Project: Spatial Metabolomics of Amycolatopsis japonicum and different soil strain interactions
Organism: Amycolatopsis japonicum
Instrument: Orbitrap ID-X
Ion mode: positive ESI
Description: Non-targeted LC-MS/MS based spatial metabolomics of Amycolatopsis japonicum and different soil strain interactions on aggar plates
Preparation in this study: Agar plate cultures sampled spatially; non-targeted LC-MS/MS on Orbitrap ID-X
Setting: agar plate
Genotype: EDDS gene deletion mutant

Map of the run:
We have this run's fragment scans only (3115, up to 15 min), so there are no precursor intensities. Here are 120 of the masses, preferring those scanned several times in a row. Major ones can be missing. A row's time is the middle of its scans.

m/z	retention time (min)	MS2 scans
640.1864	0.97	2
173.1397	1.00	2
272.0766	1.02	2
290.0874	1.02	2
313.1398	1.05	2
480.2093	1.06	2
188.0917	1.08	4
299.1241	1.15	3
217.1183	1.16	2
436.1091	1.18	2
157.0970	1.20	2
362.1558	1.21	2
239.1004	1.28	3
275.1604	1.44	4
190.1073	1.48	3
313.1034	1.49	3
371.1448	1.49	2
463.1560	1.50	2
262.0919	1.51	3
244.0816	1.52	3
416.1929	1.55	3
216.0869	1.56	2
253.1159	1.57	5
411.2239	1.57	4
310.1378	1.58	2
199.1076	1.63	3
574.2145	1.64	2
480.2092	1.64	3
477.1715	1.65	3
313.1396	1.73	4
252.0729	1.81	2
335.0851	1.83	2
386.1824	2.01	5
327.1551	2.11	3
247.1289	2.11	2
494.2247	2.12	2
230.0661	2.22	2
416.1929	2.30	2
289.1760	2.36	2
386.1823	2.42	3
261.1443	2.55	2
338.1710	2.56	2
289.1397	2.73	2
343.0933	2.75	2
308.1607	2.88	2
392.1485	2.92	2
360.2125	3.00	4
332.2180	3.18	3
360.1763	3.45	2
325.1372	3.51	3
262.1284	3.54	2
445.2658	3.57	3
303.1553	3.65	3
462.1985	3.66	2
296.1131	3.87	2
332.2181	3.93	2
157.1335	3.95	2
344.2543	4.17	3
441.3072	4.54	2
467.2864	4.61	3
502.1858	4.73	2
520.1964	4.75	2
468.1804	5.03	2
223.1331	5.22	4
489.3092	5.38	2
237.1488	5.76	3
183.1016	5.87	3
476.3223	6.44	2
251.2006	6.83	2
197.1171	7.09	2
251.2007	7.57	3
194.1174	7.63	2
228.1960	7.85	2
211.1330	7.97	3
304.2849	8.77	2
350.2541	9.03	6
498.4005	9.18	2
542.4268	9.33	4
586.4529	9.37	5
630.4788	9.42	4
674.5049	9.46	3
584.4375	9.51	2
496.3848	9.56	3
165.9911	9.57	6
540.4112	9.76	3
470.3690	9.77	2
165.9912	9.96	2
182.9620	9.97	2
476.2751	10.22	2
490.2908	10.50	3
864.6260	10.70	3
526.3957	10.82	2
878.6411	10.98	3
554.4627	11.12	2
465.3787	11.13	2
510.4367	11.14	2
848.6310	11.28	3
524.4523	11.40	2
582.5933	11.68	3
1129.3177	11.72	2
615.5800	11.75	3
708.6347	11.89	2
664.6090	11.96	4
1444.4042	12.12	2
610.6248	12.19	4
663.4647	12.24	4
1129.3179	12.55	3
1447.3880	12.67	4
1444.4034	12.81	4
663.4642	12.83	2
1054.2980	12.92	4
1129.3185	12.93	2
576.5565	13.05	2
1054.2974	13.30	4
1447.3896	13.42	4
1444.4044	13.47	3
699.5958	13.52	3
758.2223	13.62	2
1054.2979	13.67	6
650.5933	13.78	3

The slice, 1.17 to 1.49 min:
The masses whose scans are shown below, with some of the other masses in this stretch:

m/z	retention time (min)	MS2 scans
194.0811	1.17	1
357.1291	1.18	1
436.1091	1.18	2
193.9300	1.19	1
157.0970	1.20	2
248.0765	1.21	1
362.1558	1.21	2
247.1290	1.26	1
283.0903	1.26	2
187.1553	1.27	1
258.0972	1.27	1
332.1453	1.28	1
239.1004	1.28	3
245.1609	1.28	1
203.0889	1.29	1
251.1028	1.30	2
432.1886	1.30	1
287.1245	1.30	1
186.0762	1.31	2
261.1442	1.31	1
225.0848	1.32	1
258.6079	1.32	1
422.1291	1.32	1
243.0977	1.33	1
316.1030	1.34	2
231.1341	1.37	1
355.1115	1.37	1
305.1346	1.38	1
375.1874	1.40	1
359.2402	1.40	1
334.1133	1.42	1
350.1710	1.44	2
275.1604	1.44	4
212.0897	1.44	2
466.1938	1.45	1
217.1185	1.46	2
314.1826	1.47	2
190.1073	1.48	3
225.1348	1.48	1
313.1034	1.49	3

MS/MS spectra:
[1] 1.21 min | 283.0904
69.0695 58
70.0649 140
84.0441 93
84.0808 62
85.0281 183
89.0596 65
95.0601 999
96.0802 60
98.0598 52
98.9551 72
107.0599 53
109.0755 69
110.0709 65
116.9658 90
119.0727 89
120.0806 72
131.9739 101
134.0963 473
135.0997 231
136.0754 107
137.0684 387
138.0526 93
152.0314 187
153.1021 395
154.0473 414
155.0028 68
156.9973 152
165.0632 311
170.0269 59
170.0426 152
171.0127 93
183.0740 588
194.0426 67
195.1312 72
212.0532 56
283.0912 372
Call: C10H16N2NaO6+; most likely C10H16N2O6 as [M+Na]+. No structure assigned. Another ion of the same compound would help confirm this.
Assigned peaks:
- 283.0912 = precursor
- 212.0532 = C7H11NNaO5+ loss of C3H5NO
- 194.0426 = C7H9NNaO4+ loss of C3H7NO2
- 183.0740 = C6H12N2NaO3+ loss of C4H4O3
- 170.0426 = C5H9NNaO4+ loss of C5H7NO2
- 165.0632 = C6H10N2NaO2+ loss of C4H6O4
- 154.0473 = C5H9NNaO3+ loss of C5H7NO3
- 153.1021 = C8H13N2O+ loss of C2H3NaO5
- 152.0314 = C5H7NNaO3+ loss of C5H9NO3
- 138.0526 = C5H9NNaO2+ loss of C5H7NO4
- 137.0684 = C5H10N2NaO+ loss of C5H6O5
- 136.0754 = C8H10NO+ loss of C2H6NNaO5
- 134.0963 = C9H12N+ loss of CH4NNaO6
- 120.0806 = C8H10N+ loss of C2H6NNaO6
- 109.0755 = C6H9N2+ loss of C4H7NaO6
- 107.0599 = C6H7N2+ loss of C4H9NaO6
- 98.0598 = C5H8NO+ loss of C5H8NNaO5
- 96.0802 = C6H10N+ loss of C4H6NNaO6
- 95.0601 = C5H7N2+ loss of C5H9NaO6
- 89.0596 = C4H9O2+ loss of C6H7N2NaO4
- 85.0281 = C4H5O2+ loss of C6H11N2NaO4
- 84.0808 = C5H10N+ loss of C5H6NNaO6
- 84.0441 = C4H6NO+ loss of C6H10NNaO5
- 70.0649 = C4H8N+
- 69.0695 = C5H9+

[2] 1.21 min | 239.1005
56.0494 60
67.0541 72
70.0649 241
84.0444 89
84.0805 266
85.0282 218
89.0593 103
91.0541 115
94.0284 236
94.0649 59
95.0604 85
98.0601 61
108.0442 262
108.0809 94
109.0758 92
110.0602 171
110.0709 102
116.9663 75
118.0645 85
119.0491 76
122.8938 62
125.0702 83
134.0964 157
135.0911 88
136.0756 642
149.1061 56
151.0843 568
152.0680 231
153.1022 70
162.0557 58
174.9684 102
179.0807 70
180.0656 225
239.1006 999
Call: [M+Na]+ of C9H16N2O4; best candidate, uncertain: 2,5-Bis(acetylamino)pentanoic acid, CC(=O)NCCCC(NC(C)=O)C(=O)O. This scan alone may not settle the call.
Chance of each structure for C9H16N2O4 [M+Na]+:
- 0.67 2,5-Bis(acetylamino)pentanoic acid, CC(=O)NCCCC(NC(C)=O)C(=O)O
- 0.33 other
Assigned peaks:
- 239.1006 = precursor
- 180.0656 = C9H10NO3+
- 179.0807 = C9H11N2O2+
- 153.1022 = C8H13N2O+ loss of CH3NaO3
- 152.0680 = C6H11NNaO2+ loss of C3H5NO2
- 151.0843 = C6H12N2NaO+ loss of C3H4O3
- 136.0756 = C8H10NO+
- 135.0911 = C8H11N2+
- 125.0702 = C6H9N2O+ loss of C3H7NaO3
- 119.0491 = C8H7O+
- 118.0645 = C8H8N+
- 110.0602 = C6H8NO+ loss of C3H8NNaO3
- 109.0758 = C6H9N2+ loss of C3H7NaO4
- 108.0809 = C7H10N+ loss of C2H6NNaO4
- 108.0442 = C6H6NO+
- 98.0601 = C5H8NO+ loss of C4H8NNaO3
- 95.0604 = C5H7N2+ loss of C4H9NaO4
- 94.0649 = C6H8N+ loss of C3H8NNaO4
- 94.0284 = C5H4NO+
- 91.0541 = C7H7+
- 89.0593 = C4H9O2+ loss of C5H7N2NaO2
- 85.0282 = C4H5O2+ loss of C5H11N2NaO2
- 84.0805 = C5H10N+ loss of C4H6NNaO4
- 84.0444 = C4H6NO+ loss of C5H10NNaO3
- 70.0649 = C4H8N+ loss of C5H8NNaO4
- 67.0541 = C5H7+ loss of C4H9N2NaO4
- 56.0494 = C3H6N+ loss of C6H10NNaO4

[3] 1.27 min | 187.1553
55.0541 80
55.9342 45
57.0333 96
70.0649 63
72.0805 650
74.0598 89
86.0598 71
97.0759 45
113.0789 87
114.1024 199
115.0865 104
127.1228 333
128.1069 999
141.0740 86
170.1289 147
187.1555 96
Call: C8H19N4O+; most likely C8H18N4O as [M+H]+. No structure assigned. Class: Carboxylic acids and derivatives.
Chance of each structure for C8H18N4O [M+H]+:
- 0.36 C3:0 Agmatine, CCC(=O)NCCCCNC(=N)N
- 0.12 CC(=O)CNCCCCNC(=N)N
- 0.04 CCC(=O)NC(=N)NCCCCN (in silico)
- 0.48 other
Assigned peaks:
- 187.1555 = precursor
- 170.1289 = C8H16N3O+ loss of NH3
- 128.1069 = C7H14NO+ loss of CH5N3
- 127.1228 = C7H15N2+ loss of CH4N2O
- 115.0865 = C5H11N2O+ loss of C3H8N2
- 114.1024 = C5H12N3+ loss of C3H7NO
- 97.0759 = C5H9N2+ loss of C3H10N2O
- 86.0598 = C4H8NO+ loss of C4H11N3
- 74.0598 = C3H8NO+ loss of C5H11N3
- 72.0805 = C4H10N+ loss of C4H9N3O
- 70.0649 = C4H8N+ loss of C4H11N3O
- 57.0333 = C3H5O+ loss of C5H14N4
- 55.0541 = C4H7+ loss of C4H12N4O

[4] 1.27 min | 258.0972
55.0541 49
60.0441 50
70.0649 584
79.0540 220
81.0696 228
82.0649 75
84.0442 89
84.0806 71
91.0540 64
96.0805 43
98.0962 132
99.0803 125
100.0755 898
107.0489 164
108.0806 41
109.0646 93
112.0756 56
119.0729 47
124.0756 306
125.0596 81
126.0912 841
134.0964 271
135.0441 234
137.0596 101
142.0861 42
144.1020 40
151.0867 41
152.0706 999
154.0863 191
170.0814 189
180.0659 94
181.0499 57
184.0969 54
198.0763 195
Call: Composition C11H16NO6+; not identified further.
Assigned peaks:
- 198.0763 = C9H12NO4+ loss of C2H4O2
- 184.0969 = C9H14NO3+ loss of C2H2O3
- 181.0499 = C9H9O4+ loss of C2H7NO2
- 180.0659 = C9H10NO3+ loss of C2H6O3
- 170.0814 = C8H12NO3+ loss of C3H4O3
- 154.0863 = C8H12NO2+ loss of C3H4O4
- 152.0706 = C8H10NO2+ loss of C3H6O4
- 144.1020 = C7H14NO2+ loss of C4H2O4
- 142.0861 = C7H12NO2+ loss of C4H4O4
- 137.0596 = C8H9O2+ loss of C3H7NO4
- 135.0441 = C8H7O2+ loss of C3H9NO4
- 134.0964 = C9H12N+ loss of C2H4O6
- 126.0912 = C7H12NO+ loss of C4H4O5
- 125.0596 = C7H9O2+ loss of C4H7NO4
- 124.0756 = C7H10NO+ loss of C4H6O5
- 112.0756 = C6H10NO+ loss of C5H6O5
- 109.0646 = C7H9O+ loss of C4H7NO5
- 108.0806 = C7H10N+ loss of C4H6O6
- 107.0489 = C7H7O+ loss of C4H9NO5
- 100.0755 = C5H10NO+ loss of C6H6O5
- 99.0803 = C6H11O+ loss of C5H5NO5
- 98.0962 = C6H12N+ loss of C5H4O6
- 96.0805 = C6H10N+ loss of C5H6O6
- 91.0540 = C7H7+ loss of C4H9NO6
- 84.0806 = C5H10N+ loss of C6H6O6
- 84.0442 = C4H6NO+ loss of C7H10O5
- 82.0649 = C5H8N+ loss of C6H8O6
- 81.0696 = C6H9+ loss of C5H7NO6
- 79.0540 = C6H7+ loss of C5H9NO6
- 70.0649 = C4H8N+ loss of C7H8O6
- 60.0441 = C2H6NO+ loss of C9H10O5
- 55.0541 = C4H7+

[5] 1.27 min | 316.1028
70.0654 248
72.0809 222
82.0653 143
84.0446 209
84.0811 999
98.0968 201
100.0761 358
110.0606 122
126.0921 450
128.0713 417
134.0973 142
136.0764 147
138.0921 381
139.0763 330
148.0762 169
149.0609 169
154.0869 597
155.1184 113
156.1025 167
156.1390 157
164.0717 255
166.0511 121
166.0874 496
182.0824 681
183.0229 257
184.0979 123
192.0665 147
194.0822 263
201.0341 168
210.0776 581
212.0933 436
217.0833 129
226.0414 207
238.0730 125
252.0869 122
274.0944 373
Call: Composition C13H18NO8+; not identified further. This scan alone may not settle the call.

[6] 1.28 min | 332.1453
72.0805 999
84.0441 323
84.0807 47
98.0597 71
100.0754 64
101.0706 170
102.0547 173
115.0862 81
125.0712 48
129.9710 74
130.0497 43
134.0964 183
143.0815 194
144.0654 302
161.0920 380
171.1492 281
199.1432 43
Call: Ion formula probably C13H22N3O7+.
Assigned peaks:
- 199.1432 = C10H19N2O2+ loss of C3H3NO5
- 171.1492 = C9H19N2O+ loss of C4H3NO6
- 161.0920 = C6H13N2O3+ loss of C7H9NO4
- 144.0654 = C6H10NO3+ loss of C7H12N2O4
- 143.0815 = C6H11N2O2+ loss of C7H11NO5
- 134.0964 = C9H12N+ loss of C4H10N2O7
- 130.0497 = C5H8NO3+
- 125.0712 = C6H9N2O+
- 115.0862 = C5H11N2O+
- 102.0547 = C4H8NO2+
- 101.0706 = C4H9N2O+
- 100.0754 = C5H10NO+
- 98.0597 = C5H8NO+
- 84.0807 = C5H10N+
- 84.0441 = C4H6NO+
- 72.0805 = C4H10N+

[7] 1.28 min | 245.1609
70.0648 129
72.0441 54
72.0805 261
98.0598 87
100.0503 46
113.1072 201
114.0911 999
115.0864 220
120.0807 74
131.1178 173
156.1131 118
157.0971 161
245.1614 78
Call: C10H21N4O3+; most likely C10H20N4O3 as [M+H]+. No structure assigned.
Assigned peaks:
- 245.1614 = precursor
- 157.0971 = C7H13N2O2+ loss of C3H8N2O
- 156.1131 = C7H14N3O+ loss of C3H7NO2
- 131.1178 = C6H15N2O+ loss of C4H6N2O2
- 120.0807 = C8H10N+
- 115.0864 = C5H11N2O+ loss of C5H10N2O2
- 114.0911 = C6H12NO+ loss of C4H9N3O2
- 113.1072 = C6H13N2+ loss of C4H8N2O3
- 100.0503 = C3H6N3O+ loss of C7H15NO2
- 98.0598 = C5H8NO+ loss of C5H13N3O2
- 72.0805 = C4H10N+ loss of C6H11N3O3
- 72.0441 = C3H6NO+ loss of C7H15N3O2
- 70.0648 = C4H8N+ loss of C6H13N3O3

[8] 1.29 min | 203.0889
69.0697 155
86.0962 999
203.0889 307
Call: No confident match or formula.

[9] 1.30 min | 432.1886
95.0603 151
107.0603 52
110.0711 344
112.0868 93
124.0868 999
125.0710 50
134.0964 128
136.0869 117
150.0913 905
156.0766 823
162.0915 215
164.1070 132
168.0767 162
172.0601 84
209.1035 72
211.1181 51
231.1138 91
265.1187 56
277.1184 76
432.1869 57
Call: By mass alone: 172.0601 C7H10NO4+, 168.0767 C7H10N3O2+, 164.1070 C10H14NO+, 156.0766 C6H10N3O2+, 150.0913 C9H12NO+, 136.0869 C7H10N3+, 134.0964 C9H12N+, 125.0710 C6H9N2O+, 124.0868 C6H10N3+, 112.0868 C5H10N3+, 110.0711 C5H8N3+, 107.0603 C6H7N2+, 95.0603 C5H7N2+. Often a marker: 110.0711 (histidine immonium); isomers are possible. Ranked ion formulas (unconfirmed): C20H26N5O6+ 0.10.

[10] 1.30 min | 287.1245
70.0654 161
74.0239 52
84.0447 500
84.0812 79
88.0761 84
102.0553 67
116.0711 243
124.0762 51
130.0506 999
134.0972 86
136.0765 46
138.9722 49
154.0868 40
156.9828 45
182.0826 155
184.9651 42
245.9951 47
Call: C12H19N2O6+; most likely C12H18N2O6 as [M+H]+. No structure assigned.
Chance of each structure for C12H18N2O6 [M+H]+:
- 0.13 CC(=O)NC(CCC(=O)N1CCCC1C(=O)O)C(=O)O (in silico)
- 0.87 other
Assigned peaks:
- 154.0868 = C8H12NO2+ loss of C4H7NO4
- 134.0972 = C9H12N+ loss of C3H7NO6
- 130.0506 = C5H8NO3+ loss of C7H11NO3
- 124.0762 = C7H10NO+ loss of C5H9NO5
- 116.0711 = C5H10NO2+ loss of C7H9NO4
- 102.0553 = C4H8NO2+ loss of C8H11NO4
- 88.0761 = C4H10NO+ loss of C8H9NO5
- 84.0812 = C5H10N+
- 84.0447 = C4H6NO+
- 74.0239 = C2H4NO2+
- 70.0654 = C4H8N+

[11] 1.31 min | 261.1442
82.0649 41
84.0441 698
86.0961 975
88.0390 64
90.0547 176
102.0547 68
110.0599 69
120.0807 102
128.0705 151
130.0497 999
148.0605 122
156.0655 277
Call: [M+H]+ of C11H20N2O5; a weak lead is Leu-Glu, CC(C)CC(N)C(=O)NC(CCC(=O)O)C(=O)O or something close to it.
Assigned peaks:
- 156.0655 = C7H10NO3+ loss of C4H11NO2
- 148.0605 = C5H10NO4+ loss of C6H11NO
- 130.0497 = C5H8NO3+ loss of C6H13NO2
- 128.0705 = C6H10NO2+ loss of C5H11NO3
- 120.0807 = C8H10N+
- 110.0599 = C6H8NO+ loss of C5H13NO4
- 102.0547 = C4H8NO2+ loss of C7H13NO3
- 90.0547 = C3H8NO2+ loss of C8H13NO3
- 88.0390 = C3H6NO2+ loss of C8H15NO3
- 86.0961 = C5H12N+ loss of C6H9NO5
- 84.0441 = C4H6NO+ loss of C7H15NO4
- 82.0649 = C5H8N+ loss of C6H13NO5

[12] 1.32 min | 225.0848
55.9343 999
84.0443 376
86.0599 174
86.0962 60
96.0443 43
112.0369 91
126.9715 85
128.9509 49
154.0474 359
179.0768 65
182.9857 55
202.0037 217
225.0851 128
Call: Composition C8H14N2NaO4+; not identified further. This scan alone may not settle the call. Some main peaks are unassigned, so the spectrum may be mixed.

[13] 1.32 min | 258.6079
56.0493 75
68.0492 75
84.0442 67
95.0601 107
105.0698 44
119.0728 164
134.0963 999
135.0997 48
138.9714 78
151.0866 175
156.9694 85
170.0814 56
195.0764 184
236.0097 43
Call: By mass alone: 56.0493 C3H6N+.

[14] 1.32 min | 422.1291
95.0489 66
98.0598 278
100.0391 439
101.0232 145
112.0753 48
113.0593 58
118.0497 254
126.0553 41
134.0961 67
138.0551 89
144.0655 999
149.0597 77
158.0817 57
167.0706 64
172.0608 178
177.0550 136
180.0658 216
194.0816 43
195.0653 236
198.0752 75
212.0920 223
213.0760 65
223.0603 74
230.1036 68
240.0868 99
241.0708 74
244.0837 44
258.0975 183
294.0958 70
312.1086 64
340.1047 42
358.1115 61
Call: C16H24NO12+; most likely C16H23NO12 as [M+H]+. No structure assigned.
Assigned peaks:
- 358.1115 = C15H20NO9+ loss of CH2O2 + H2O
- 294.0958 = C14H16NO6+
- 258.0975 = C11H16NO6+ loss of C5H8O6
- 241.0708 = C11H13O6+ loss of C5H11NO6
- 240.0868 = C11H14NO5+ loss of C5H10O7
- 223.0603 = C11H11O5+ loss of C5H13NO7
- 213.0760 = C10H13O5+
- 212.0920 = C10H14NO4+
- 198.0752 = C9H12NO4+
- 195.0653 = C10H11O4+
- 194.0816 = C10H12NO3+
- 180.0658 = C9H10NO3+
- 177.0550 = C10H9O3+
- 172.0608 = C7H10NO4+
- 167.0706 = C9H11O3+
- 158.0817 = C7H12NO3+
- 149.0597 = C9H9O2+
- 144.0655 = C6H10NO3+
- 138.0551 = C7H8NO2+
- 134.0961 = C9H12N+
- 126.0553 = C6H8NO2+
- 118.0497 = C4H8NO3+
- 113.0593 = C6H9O2+
- 112.0753 = C6H10NO+
- 101.0232 = C4H5O3+
- 100.0391 = C4H6NO2+
- 98.0598 = C5H8NO+
- 95.0489 = C6H7O+

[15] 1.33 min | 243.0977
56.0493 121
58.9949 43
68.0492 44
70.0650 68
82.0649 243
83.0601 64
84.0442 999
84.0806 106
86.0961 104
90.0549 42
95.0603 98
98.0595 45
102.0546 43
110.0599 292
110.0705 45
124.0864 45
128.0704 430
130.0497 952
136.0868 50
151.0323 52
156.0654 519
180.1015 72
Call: Composition C10H15N2O5+; not identified further. Class: Carboxylic acids and derivatives.
Assigned peaks:
- 156.0654 = C7H10NO3+ loss of C3H5NO2
- 130.0497 = C5H8NO3+ loss of C5H7NO2
- 128.0704 = C6H10NO2+ loss of C4H5NO3
- 110.0599 = C6H8NO+ loss of C4H7NO4
- 102.0546 = C4H8NO2+ loss of C6H7NO3
- 98.0595 = C5H8NO+ loss of C5H7NO4
- 95.0603 = C5H7N2+ loss of C5H8O5
- 90.0549 = C3H8NO2+ loss of C7H7NO3
- 86.0961 = C5H12N+ loss of C5H3NO5
- 84.0806 = C5H10N+ loss of C5H5NO5
- 84.0442 = C4H6NO+ loss of C6H9NO4
- 83.0601 = C4H7N2+ loss of C6H8O5
- 82.0649 = C5H8N+ loss of C5H7NO5
- 70.0650 = C4H8N+ loss of C6H7NO5
- 68.0492 = C4H6N+ loss of C6H9NO5
- 56.0493 = C3H6N+ loss of C7H9NO5

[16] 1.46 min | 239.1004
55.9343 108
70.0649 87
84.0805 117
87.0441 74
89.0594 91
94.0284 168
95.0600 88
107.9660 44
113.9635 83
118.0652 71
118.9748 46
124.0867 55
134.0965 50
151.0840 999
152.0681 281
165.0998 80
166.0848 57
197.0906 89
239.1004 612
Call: [M+Na]+ of C9H16N2O4, probably 2,5-Bis(acetylamino)pentanoic acid, CC(=O)NCCCC(NC(C)=O)C(=O)O.
Chance of each structure for C9H16N2O4 [M+Na]+:
- 0.90 2,5-Bis(acetylamino)pentanoic acid, CC(=O)NCCCC(NC(C)=O)C(=O)O
- 0.10 other
Assigned peaks:
- 239.1004 = precursor
- 165.0998 = C7H14N2NaO+ loss of C2H2O3
- 152.0681 = C6H11NNaO2+ loss of C3H5NO2
- 151.0840 = C6H12N2NaO+ loss of C3H4O3
- 118.0652 = C8H8N+
- 95.0600 = C5H7N2+ loss of C4H9NaO4
- 94.0284 = C5H4NO+
- 89.0594 = C4H9O2+ loss of C5H7N2NaO2
- 87.0441 = C4H7O2+ loss of C5H9N2NaO2
- 84.0805 = C5H10N+ loss of C4H6NNaO4
- 70.0649 = C4H8N+ loss of C5H8NNaO4

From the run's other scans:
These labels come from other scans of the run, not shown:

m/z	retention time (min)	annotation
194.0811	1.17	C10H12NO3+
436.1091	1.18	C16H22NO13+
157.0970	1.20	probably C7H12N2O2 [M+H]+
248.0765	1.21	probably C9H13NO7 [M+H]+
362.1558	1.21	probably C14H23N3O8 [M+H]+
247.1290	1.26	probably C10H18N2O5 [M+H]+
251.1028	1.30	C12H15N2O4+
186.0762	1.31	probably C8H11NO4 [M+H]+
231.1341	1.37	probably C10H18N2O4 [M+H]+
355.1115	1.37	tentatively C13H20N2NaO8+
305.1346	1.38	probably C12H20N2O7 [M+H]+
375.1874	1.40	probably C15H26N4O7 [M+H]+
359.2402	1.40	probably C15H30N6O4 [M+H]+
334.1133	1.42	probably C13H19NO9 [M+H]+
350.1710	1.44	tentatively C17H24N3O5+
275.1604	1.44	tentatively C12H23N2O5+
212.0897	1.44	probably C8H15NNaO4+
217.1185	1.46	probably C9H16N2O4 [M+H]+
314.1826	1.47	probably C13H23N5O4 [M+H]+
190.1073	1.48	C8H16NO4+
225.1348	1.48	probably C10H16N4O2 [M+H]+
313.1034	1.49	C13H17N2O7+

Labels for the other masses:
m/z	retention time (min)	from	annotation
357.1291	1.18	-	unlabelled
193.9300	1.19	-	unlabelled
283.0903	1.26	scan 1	probably C10H16N2O6 [M+Na]+
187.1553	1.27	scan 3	probably C8H18N4O [M+H]+
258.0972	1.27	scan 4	C11H16NO6+
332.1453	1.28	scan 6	tentatively C13H22N3O7+
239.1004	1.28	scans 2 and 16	likely 2,5-Bis(acetylamino)pentanoic acid, C9H16N2O4 [M+Na]+
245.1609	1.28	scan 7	probably C10H20N4O3 [M+H]+
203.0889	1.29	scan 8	unlabelled
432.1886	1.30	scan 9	unlabelled
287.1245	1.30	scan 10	probably C12H18N2O6 [M+H]+
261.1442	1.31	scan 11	tentatively Leu-Glu or an isomer, C11H20N2O5 [M+H]+
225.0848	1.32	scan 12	probably C8H14N2NaO4+ (the spectrum may be mixed)
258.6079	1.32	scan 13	unlabelled
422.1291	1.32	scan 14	probably C16H23NO12 [M+H]+
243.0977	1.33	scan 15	C10H15N2O5+
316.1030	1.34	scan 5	probably C13H18NO8+
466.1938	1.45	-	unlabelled